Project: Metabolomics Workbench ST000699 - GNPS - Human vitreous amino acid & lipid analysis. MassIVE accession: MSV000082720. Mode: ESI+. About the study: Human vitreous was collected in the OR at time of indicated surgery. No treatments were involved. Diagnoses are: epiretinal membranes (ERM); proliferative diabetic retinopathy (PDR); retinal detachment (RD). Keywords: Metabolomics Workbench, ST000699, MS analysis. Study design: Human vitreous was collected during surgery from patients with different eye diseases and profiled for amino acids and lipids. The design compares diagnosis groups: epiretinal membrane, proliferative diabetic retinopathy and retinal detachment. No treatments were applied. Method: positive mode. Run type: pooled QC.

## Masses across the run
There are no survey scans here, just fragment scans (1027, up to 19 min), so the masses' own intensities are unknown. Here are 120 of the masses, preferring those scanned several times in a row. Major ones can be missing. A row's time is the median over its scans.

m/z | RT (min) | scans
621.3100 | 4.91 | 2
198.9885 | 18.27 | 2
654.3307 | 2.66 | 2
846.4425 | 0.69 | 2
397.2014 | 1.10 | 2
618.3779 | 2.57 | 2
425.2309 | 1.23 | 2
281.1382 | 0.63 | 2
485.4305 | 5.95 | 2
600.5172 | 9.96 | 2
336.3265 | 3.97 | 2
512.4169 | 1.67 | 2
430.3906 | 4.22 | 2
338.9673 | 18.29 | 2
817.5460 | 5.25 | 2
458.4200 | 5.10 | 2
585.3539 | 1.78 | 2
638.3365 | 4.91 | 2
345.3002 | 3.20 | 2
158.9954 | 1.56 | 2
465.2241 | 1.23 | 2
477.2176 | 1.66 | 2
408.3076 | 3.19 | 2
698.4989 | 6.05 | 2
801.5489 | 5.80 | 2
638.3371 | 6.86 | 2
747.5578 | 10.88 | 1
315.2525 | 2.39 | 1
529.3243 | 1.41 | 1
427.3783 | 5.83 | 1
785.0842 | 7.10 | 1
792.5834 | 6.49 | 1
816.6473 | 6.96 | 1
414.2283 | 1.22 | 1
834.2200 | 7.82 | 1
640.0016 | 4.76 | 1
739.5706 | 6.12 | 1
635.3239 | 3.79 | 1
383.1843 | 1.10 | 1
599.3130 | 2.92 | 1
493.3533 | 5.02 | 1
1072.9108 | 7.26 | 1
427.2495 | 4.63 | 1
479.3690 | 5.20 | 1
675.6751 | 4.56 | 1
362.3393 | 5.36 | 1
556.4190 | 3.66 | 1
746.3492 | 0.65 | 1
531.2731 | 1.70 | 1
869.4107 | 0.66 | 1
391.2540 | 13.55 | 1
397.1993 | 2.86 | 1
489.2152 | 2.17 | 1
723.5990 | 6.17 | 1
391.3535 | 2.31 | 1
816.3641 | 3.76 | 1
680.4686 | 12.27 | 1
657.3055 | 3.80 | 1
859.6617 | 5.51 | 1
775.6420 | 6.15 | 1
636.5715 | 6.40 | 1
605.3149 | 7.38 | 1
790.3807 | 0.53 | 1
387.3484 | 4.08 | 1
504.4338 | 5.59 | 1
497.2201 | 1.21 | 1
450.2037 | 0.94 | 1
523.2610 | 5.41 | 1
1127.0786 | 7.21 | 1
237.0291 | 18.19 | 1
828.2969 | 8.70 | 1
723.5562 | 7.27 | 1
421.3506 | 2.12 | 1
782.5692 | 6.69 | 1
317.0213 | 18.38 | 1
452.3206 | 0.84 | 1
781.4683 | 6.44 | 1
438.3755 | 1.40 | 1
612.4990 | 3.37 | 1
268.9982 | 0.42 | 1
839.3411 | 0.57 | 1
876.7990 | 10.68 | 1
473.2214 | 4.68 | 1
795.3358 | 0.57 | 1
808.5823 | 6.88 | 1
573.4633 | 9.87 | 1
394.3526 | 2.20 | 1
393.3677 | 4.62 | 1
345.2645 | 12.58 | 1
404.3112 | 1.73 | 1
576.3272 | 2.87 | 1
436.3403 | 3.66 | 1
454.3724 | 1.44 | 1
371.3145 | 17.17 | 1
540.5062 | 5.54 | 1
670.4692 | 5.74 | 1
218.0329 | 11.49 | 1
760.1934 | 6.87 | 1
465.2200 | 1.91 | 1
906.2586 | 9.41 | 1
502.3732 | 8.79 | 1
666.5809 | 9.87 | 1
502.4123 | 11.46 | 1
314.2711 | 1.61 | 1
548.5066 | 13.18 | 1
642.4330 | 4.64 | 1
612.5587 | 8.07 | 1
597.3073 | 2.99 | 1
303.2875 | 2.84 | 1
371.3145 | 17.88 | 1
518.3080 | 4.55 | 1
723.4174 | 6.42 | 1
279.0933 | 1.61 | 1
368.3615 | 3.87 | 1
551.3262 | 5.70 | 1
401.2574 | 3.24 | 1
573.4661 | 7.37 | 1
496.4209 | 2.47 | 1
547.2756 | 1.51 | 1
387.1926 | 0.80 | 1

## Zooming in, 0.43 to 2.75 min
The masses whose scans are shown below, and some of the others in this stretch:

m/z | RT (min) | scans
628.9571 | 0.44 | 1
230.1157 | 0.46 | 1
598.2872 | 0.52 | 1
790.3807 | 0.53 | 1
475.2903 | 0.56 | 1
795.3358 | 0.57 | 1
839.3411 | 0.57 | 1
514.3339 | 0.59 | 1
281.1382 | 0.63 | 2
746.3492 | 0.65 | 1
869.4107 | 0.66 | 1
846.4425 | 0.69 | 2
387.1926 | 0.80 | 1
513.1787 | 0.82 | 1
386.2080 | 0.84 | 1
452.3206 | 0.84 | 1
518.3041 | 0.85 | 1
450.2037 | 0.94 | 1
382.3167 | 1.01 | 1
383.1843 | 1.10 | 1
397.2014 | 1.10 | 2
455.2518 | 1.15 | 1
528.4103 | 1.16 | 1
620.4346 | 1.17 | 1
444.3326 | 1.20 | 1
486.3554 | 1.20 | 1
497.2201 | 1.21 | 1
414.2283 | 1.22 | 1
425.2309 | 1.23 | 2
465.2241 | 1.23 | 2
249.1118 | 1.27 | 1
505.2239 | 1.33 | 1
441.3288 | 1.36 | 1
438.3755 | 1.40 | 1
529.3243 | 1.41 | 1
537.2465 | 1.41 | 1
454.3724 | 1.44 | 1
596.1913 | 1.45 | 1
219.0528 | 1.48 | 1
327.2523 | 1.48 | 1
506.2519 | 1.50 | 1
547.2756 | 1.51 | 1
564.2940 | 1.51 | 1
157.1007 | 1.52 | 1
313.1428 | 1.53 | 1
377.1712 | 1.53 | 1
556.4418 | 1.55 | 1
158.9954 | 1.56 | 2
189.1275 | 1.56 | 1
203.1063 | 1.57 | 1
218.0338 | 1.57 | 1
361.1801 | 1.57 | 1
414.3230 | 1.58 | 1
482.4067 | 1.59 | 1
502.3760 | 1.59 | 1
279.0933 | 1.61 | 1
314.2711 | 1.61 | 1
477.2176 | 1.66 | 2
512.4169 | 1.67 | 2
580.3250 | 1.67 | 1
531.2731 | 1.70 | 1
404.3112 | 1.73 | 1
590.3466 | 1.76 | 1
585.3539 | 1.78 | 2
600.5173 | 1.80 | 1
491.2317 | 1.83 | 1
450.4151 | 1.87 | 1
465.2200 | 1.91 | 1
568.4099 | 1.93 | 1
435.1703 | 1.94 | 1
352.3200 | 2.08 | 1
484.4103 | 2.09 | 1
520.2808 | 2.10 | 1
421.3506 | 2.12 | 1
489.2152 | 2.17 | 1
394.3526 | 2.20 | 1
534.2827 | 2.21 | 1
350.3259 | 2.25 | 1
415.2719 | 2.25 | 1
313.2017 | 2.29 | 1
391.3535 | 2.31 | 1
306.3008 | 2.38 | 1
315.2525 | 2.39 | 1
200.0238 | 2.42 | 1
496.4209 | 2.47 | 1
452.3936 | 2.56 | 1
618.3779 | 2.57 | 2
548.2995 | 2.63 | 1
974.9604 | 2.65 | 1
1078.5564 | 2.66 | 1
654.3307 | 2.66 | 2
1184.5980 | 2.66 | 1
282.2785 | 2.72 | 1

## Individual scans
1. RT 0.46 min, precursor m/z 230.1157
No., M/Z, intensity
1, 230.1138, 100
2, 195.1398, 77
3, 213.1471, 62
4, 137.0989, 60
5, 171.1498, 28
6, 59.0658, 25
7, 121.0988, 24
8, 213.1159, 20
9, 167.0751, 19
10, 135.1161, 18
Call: Unassigned.

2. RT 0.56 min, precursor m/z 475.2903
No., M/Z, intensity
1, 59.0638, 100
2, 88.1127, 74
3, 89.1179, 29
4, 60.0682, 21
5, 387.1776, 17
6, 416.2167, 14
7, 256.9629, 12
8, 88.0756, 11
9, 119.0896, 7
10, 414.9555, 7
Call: Losses from the precursor: C3H9N to 416.2167. By mass alone: 88.1127 C5H14N+, 88.0756 C4H10NO+.

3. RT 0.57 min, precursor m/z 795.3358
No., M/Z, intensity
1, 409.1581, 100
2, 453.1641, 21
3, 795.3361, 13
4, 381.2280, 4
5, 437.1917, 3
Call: Ion formula C44H52NaO12+; adduct and structure open. Estimated probability 0.96.
Structure candidates for C22H26O6 [2M+Na]+, most likely first: 0.10 eudesmin, COc1ccc(C2OCC3C(c4ccc(OC)c(OC)c4)OCC23)cc1OC | 0.04 (+)Gomisin-M2, COc1cc2c(c(OC)c1OC)-c1c(cc3c(c1O)OCO3)CC(C)C(C)C2 | 0.03 Schisanhenol B, COc1cc2c(c(O)c1OC)-c1c(cc3c(c1OC)OCO3)CC(C)C(C)C2 | 0.83 something else
Annotated peaks: 381.2280: C21H33O6+ | 795.3361: C44H52NaO12+ (precursor)

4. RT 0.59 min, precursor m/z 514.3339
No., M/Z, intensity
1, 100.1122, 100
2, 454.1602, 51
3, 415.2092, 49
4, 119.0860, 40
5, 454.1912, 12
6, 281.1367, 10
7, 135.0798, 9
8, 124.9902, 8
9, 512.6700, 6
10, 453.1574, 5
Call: By mass alone: 119.0860 C9H11+, 100.1122 C6H14N+.

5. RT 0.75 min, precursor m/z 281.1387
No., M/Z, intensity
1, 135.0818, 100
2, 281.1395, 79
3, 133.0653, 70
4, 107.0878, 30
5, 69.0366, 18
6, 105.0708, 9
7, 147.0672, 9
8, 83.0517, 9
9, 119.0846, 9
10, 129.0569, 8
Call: Losses from the precursor: C6H10O4 to 135.0818. By mass alone: 105.0708 C8H9+.

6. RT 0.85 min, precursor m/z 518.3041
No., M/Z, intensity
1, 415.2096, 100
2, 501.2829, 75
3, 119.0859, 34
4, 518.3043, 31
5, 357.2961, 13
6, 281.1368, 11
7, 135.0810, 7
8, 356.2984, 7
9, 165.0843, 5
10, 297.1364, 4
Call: By mass alone: 135.0810 C9H11O+, 119.0859 C9H11+.

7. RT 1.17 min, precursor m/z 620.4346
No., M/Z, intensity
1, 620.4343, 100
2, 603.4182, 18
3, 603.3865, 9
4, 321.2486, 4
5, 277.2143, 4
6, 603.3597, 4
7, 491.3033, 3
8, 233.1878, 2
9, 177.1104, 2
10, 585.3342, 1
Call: Best ion formula, uncertain: C32H62NO10+. A better scan would help confirm this.

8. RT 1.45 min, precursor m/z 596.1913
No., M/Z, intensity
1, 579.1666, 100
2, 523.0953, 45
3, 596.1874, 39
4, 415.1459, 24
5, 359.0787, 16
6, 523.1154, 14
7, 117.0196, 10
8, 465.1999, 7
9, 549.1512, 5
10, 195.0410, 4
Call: Losses from the precursor: NH3 to 579.1666.

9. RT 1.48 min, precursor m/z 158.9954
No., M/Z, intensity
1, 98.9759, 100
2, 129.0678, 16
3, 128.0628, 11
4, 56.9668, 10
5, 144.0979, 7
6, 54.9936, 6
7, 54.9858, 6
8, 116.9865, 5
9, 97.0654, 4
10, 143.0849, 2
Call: Likely inorganic or metal-containing ion. Estimated probability 0.80.

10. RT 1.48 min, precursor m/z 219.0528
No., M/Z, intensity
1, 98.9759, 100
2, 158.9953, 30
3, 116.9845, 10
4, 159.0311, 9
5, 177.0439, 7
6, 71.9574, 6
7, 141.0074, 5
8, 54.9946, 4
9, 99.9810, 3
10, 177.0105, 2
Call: Likely metal adduct ion. Estimated probability 0.60.

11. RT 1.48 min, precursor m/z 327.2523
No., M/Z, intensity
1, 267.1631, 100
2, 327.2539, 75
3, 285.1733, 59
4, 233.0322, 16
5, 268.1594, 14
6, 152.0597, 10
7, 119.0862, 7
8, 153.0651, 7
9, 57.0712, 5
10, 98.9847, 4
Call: Best ion formula, uncertain: C19H35O4+. This spectrum alone may not be enough to confirm it. Some main peaks are unassigned, so the spectrum may be mixed.

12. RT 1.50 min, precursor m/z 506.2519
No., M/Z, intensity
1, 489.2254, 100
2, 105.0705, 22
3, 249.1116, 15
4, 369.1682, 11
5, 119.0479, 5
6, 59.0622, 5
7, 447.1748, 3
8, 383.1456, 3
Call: Best ion formula, uncertain: C30H36NO6+. Estimated probability 0.57.
Annotated peaks: 105.0705: C8H9+ | 249.1116: C14H17O4+ | 369.1682: C22H25O5+ | 489.2254: C30H33O6+ (loss of NH3)

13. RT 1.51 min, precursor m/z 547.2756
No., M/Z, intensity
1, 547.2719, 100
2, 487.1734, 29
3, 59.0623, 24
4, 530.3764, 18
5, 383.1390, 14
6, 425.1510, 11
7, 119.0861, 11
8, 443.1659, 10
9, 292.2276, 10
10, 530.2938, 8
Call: By mass alone: 119.0861 C9H11+.

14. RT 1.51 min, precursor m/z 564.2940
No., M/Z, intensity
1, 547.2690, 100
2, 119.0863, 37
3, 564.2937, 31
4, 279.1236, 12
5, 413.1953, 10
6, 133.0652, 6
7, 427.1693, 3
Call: Best ion formula, uncertain: C33H42NO7+. Estimated probability 0.57.
Annotated peaks: 119.0863: C9H11+ | 133.0652: C9H9O+ | 279.1236: C15H19O5+ | 413.1953: C24H29O6+ | 547.2690: C33H39O7+ (loss of NH3) | 564.2937: C33H42NO7+ (precursor)

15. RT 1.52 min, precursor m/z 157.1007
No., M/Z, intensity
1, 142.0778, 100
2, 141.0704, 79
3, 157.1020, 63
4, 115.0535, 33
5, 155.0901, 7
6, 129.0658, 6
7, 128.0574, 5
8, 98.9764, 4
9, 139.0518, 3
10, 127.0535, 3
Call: Ion formula C12H13+; adduct and structure open. Estimated probability 1.00.
Annotated peaks: 115.0535: C9H7+ (loss of C3H6) | 141.0704: C11H9+ (loss of CH4) | 142.0778: C11H10+• | 157.1020: C12H13+ (precursor)

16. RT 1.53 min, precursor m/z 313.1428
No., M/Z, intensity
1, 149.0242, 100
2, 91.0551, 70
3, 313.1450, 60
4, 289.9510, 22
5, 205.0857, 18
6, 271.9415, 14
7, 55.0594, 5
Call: Likely Benzyl butyl phthalate, CCCCOC(=O)c1ccccc1C(=O)OCc1ccccc1 or a close isomer (C19H20O4, [M+H]+). Estimated probability 0.80.
Structure candidates for C19H20O4 [M+H]+, most likely first: 0.44 Benzyl butyl phthalate, CCCCOC(=O)c1ccccc1C(=O)OCc1ccccc1 | 0.56 something else
Annotated peaks: 91.0551: C7H7+ | 149.0242: C8H5O3+ | 205.0857: C12H13O3+ | 313.1450: C19H21O4+ (precursor)

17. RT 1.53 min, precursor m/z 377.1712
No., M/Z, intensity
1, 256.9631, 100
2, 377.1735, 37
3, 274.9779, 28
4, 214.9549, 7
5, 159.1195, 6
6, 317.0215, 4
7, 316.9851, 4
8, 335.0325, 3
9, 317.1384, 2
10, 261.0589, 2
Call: Best ion formula, uncertain: C22H26NaO4+. Another ion of the same compound would help confirm this. Some main peaks are unassigned, so the spectrum may be mixed.

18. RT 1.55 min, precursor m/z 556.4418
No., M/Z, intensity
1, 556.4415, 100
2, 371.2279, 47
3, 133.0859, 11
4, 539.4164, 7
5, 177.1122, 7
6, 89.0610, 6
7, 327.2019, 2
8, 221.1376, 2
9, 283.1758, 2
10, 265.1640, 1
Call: Likely Octaethylene glycol monododecyl ether, CCCCCCCCCCCCOCCOCCOCCOCCOCCOCCOCCOCCO or a close isomer (C28H58O9, [M+NH4]+). Estimated probability 0.71.
Annotated peaks: 133.0859: C6H13O3+ | 177.1122: C8H17O4+ | 327.2019: C14H31O8+ | 371.2279: C16H35O9+ | 539.4164: C28H59O9+ (loss of NH3) | 556.4415: C28H62NO9+ (precursor)

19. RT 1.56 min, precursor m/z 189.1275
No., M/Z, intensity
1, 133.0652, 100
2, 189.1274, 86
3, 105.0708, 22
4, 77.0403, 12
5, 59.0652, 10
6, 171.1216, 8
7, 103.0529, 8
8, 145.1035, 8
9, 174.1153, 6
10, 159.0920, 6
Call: Best ion formula, uncertain: C13H17O+. This spectrum alone may not be enough to confirm it. Estimated probability 0.77.
Annotated peaks: 105.0708: C8H9+ (loss of C5H8O) | 133.0652: C9H9O+ (loss of C4H8) | 189.1274: C13H17O+ (precursor)

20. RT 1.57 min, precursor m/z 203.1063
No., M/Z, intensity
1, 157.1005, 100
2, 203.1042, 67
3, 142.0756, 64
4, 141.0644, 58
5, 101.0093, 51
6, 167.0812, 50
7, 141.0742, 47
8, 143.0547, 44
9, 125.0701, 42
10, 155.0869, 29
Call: Losses from the precursor: CH2O2 to 157.1005. By mass alone: 157.1005 C12H13+.

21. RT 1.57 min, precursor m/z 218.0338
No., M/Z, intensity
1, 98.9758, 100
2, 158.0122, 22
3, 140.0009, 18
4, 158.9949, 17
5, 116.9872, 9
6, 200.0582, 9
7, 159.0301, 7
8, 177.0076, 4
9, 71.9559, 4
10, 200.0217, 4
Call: Probably not a sample metabolite as such: calcium adduct ion, CaC6H12NO5+. Estimated probability 0.62.

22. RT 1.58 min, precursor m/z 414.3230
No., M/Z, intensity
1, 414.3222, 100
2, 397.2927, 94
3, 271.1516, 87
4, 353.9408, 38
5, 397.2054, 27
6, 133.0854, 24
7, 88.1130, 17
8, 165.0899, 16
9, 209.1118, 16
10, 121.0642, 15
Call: Best ion formula, uncertain: C23H44NO5+. A better scan would help confirm this.

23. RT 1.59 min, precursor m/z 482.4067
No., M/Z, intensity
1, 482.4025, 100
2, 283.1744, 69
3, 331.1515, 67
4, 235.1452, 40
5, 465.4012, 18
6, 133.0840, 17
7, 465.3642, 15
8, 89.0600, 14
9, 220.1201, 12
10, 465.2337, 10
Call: Ion C25H56NO7+, likely [M+NH4]+ of C25H52O7; structure open.

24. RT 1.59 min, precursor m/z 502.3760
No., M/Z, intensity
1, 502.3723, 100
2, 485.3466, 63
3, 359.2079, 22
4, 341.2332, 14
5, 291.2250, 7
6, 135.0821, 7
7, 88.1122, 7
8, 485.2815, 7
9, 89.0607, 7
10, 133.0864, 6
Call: By mass alone: 133.0864 C6H13O3+, 89.0607 C4H9O2+, 88.1122 C5H14N+.

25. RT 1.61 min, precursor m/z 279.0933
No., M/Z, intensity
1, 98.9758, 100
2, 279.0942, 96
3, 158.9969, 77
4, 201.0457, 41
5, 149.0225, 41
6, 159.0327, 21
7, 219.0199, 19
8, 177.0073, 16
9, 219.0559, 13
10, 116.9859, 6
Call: Ion formula C18H16OP+; adduct and structure open. Some main peaks are unassigned, so the spectrum may be mixed.

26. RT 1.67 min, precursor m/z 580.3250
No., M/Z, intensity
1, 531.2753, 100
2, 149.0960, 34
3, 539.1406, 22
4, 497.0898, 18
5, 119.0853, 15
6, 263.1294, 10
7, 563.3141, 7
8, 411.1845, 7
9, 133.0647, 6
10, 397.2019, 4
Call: Tentative formulas, best first: C34H46NO7+, score 0.52. Under C34H46NO7+: assigned ions: 531.2753 C33H39O6+, 263.1294 C15H19O4+, 149.0960 C10H13O+, 133.0647 C9H9O+, 119.0853 C9H11+.

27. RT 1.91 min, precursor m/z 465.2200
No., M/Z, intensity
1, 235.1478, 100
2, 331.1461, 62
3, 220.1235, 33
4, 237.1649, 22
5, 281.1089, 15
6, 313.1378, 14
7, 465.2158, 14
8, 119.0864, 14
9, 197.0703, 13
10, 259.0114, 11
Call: Tentative formulas, best first: C27H33N2O3S+, score 0.52. The first would be C27H32N2O3S as [M+H]+. Under C27H33N2O3S+: peaks explained: 313.1378 C18H21N2OS+, 237.1649 C18H21+, 197.0703 C12H9N2O+, 119.0864 C9H11+.

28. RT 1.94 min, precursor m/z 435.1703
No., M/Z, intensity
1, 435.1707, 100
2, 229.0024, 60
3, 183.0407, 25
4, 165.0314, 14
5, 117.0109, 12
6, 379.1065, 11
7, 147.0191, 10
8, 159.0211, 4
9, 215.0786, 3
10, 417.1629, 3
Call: Ion C19H33O7P2+, likely [M+H]+ of C19H32O7P2; structure open. Estimated probability 0.95. Class: Benzene and substituted derivatives.
Structure candidates for C19H32O7P2 [M+H]+, most likely first: 0.20 CC(C)(C)c1ccc(OP2OCC(CO)(COP(O)O)CO2)c(C(C)(C)C)c1 (in silico) | 0.80 something else
Annotated peaks: 159.0211: C6H8O3P+ | 165.0314: C5H10O4P+ | 229.0024: C5H11O6P2+ | 379.1065: C15H25O7P2+ (loss of C4H8) | 435.1707: C19H33O7P2+ (precursor)

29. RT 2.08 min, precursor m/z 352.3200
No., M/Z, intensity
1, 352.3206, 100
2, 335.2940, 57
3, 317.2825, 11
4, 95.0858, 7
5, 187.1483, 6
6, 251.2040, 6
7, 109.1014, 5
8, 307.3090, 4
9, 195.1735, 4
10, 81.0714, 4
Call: Ion formula C22H42NO2+; adduct and structure open. Estimated probability 0.99.
Annotated peaks: 95.0858: C7H11+ | 109.1014: C8H13+ | 187.1483: C14H19+ | 195.1735: C13H23O+ | 317.2825: C22H37O+ (loss of H2O + NH3) | 335.2940: C22H39O2+ (loss of NH3) | 352.3206: C22H42NO2+ (precursor)

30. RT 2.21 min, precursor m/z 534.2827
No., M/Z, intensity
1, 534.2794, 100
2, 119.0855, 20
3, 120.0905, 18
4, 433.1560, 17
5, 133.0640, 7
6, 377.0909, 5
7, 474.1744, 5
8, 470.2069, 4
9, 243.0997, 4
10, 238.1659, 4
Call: By mass alone: 119.0855 C9H11+.

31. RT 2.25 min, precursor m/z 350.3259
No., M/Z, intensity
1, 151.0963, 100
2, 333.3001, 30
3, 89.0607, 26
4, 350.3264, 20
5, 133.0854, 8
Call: [M+NH4]+ of C19H40O4; a weak lead is 2-[2-(2-tridecoxyethoxy)ethoxy]ethanol, CCCCCCCCCCCCCOCCOCCOCCO or something close to it. Estimated probability 0.51.
Annotated peaks: 151.0963: C6H15O4+ | 333.3001: C19H41O4+ (loss of NH3) | 350.3264: C19H44NO4+ (precursor)

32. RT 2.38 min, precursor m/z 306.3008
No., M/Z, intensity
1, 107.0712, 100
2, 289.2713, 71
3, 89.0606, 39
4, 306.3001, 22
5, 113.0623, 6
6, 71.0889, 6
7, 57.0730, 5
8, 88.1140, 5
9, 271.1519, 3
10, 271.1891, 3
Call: By mass alone: 107.0712 C4H11O3+, 89.0606 C4H9O2+. Often a marker: 89.0606 (polyethylene glycol unit); isomers are possible.

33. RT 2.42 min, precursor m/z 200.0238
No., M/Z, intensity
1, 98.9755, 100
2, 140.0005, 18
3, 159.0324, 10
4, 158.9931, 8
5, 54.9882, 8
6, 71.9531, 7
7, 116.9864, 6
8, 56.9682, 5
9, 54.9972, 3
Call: Probably not a sample metabolite as such: calcium adduct ion, CaC6H10NO4+. Estimated probability 0.80.

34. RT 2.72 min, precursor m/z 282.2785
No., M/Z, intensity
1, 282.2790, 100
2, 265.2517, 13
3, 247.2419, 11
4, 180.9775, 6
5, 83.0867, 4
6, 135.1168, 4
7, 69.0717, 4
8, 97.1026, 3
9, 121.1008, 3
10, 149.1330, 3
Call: Ion formula C18H36NO+; adduct and structure open. Estimated probability 1.00. Class: Fatty Acyls.
Annotated peaks: 121.1008: C9H13+ | 135.1168: C10H15+ | 149.1330: C11H17+ | 247.2419: C18H31+ (loss of H2O + NH3) | 265.2517: C18H33O+ (loss of NH3) | 282.2790: C18H36NO+ (precursor)

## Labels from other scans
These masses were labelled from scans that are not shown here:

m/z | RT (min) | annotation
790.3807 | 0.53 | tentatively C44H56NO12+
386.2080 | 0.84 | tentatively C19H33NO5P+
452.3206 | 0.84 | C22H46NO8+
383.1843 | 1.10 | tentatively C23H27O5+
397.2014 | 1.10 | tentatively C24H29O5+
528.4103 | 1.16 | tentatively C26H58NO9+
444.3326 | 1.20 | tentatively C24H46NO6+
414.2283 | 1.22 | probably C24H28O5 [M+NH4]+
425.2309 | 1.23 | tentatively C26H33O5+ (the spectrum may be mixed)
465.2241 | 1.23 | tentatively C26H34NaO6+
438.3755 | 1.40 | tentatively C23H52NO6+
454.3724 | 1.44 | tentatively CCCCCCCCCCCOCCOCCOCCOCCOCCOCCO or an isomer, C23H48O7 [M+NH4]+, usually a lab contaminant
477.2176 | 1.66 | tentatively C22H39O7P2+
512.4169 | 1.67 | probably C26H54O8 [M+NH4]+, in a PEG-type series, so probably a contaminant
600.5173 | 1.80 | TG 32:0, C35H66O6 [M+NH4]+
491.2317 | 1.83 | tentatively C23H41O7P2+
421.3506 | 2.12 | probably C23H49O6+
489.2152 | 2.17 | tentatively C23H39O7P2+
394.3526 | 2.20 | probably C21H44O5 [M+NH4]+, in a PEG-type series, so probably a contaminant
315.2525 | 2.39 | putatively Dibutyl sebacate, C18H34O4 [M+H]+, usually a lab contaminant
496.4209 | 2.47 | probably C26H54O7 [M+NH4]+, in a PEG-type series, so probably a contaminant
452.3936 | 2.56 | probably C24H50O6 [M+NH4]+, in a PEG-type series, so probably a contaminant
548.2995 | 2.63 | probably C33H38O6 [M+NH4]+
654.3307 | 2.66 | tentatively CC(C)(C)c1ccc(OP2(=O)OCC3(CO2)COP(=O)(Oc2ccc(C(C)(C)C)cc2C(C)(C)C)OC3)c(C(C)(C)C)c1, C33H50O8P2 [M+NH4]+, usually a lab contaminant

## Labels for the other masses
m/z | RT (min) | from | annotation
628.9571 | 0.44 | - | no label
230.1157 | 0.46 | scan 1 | no label
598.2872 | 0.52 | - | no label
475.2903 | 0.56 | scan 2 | no label
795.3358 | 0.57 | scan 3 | C44H52NaO12+
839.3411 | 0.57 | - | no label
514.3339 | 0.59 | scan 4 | no label
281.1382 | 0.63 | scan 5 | no label
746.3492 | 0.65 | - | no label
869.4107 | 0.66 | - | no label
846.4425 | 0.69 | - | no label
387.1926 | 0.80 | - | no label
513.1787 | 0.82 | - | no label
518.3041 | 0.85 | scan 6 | no label
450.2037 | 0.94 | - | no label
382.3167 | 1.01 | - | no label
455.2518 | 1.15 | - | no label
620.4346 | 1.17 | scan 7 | tentatively C32H62NO10+
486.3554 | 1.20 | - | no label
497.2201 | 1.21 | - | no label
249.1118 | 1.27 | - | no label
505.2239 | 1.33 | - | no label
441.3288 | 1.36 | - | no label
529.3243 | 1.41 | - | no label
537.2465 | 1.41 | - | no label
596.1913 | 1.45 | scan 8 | no label
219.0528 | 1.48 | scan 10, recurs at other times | probably a metal adduct ion (perhaps background, or a peak's tail)
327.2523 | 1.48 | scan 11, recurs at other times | tentatively C19H35O4+ (the spectrum may be mixed) (perhaps background, or a peak's tail)
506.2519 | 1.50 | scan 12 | tentatively C30H36NO6+
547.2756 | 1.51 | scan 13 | no label
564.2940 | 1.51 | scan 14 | tentatively C33H42NO7+
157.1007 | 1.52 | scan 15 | C12H13+
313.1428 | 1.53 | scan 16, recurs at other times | likely Benzyl butyl phthalate or an isomer, C19H20O4 [M+H]+, usually a lab contaminant (perhaps background, or a peak's tail)
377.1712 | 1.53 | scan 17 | tentatively C22H26NaO4+ (the spectrum may be mixed)
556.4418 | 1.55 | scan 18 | likely Octaethylene glycol monododecyl ether or an isomer, C28H58O9 [M+NH4]+, usually a lab contaminant
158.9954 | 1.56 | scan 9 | probably an inorganic or metal-containing ion
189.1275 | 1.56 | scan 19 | tentatively C13H17O+
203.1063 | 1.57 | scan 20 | no label
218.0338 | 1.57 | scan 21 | probably a calcium adduct ion
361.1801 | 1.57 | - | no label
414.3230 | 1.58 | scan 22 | tentatively C23H44NO5+
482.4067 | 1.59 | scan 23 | probably C25H52O7 [M+NH4]+, in a PEG-type series, so probably a contaminant
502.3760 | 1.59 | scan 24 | no label
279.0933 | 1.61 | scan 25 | probably C18H16OP+ (the spectrum may be mixed)
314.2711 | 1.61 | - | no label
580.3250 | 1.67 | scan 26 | no label
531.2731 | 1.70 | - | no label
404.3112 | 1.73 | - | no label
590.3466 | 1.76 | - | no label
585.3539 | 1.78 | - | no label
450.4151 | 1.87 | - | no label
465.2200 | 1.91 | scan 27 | no label
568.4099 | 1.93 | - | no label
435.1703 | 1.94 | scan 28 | probably C19H32O7P2 [M+H]+
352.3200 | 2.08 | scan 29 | C22H42NO2+
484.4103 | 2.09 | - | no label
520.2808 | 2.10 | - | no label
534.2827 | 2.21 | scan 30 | no label
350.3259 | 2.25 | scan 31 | tentatively 2-[2-(2-tridecoxyethoxy)ethoxy]ethanol or an isomer, C19H40O4 [M+NH4]+, usually a lab contaminant
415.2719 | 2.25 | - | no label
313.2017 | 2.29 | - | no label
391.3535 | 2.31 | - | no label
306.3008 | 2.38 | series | probably an ethoxylated polymer, one of a series 44.026 Da apart in neutral mass
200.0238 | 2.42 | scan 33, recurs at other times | probably a calcium adduct ion (perhaps background, or a peak's tail)
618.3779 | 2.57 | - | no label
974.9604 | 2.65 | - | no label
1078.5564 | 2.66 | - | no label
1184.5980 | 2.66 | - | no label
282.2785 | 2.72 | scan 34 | C18H36NO+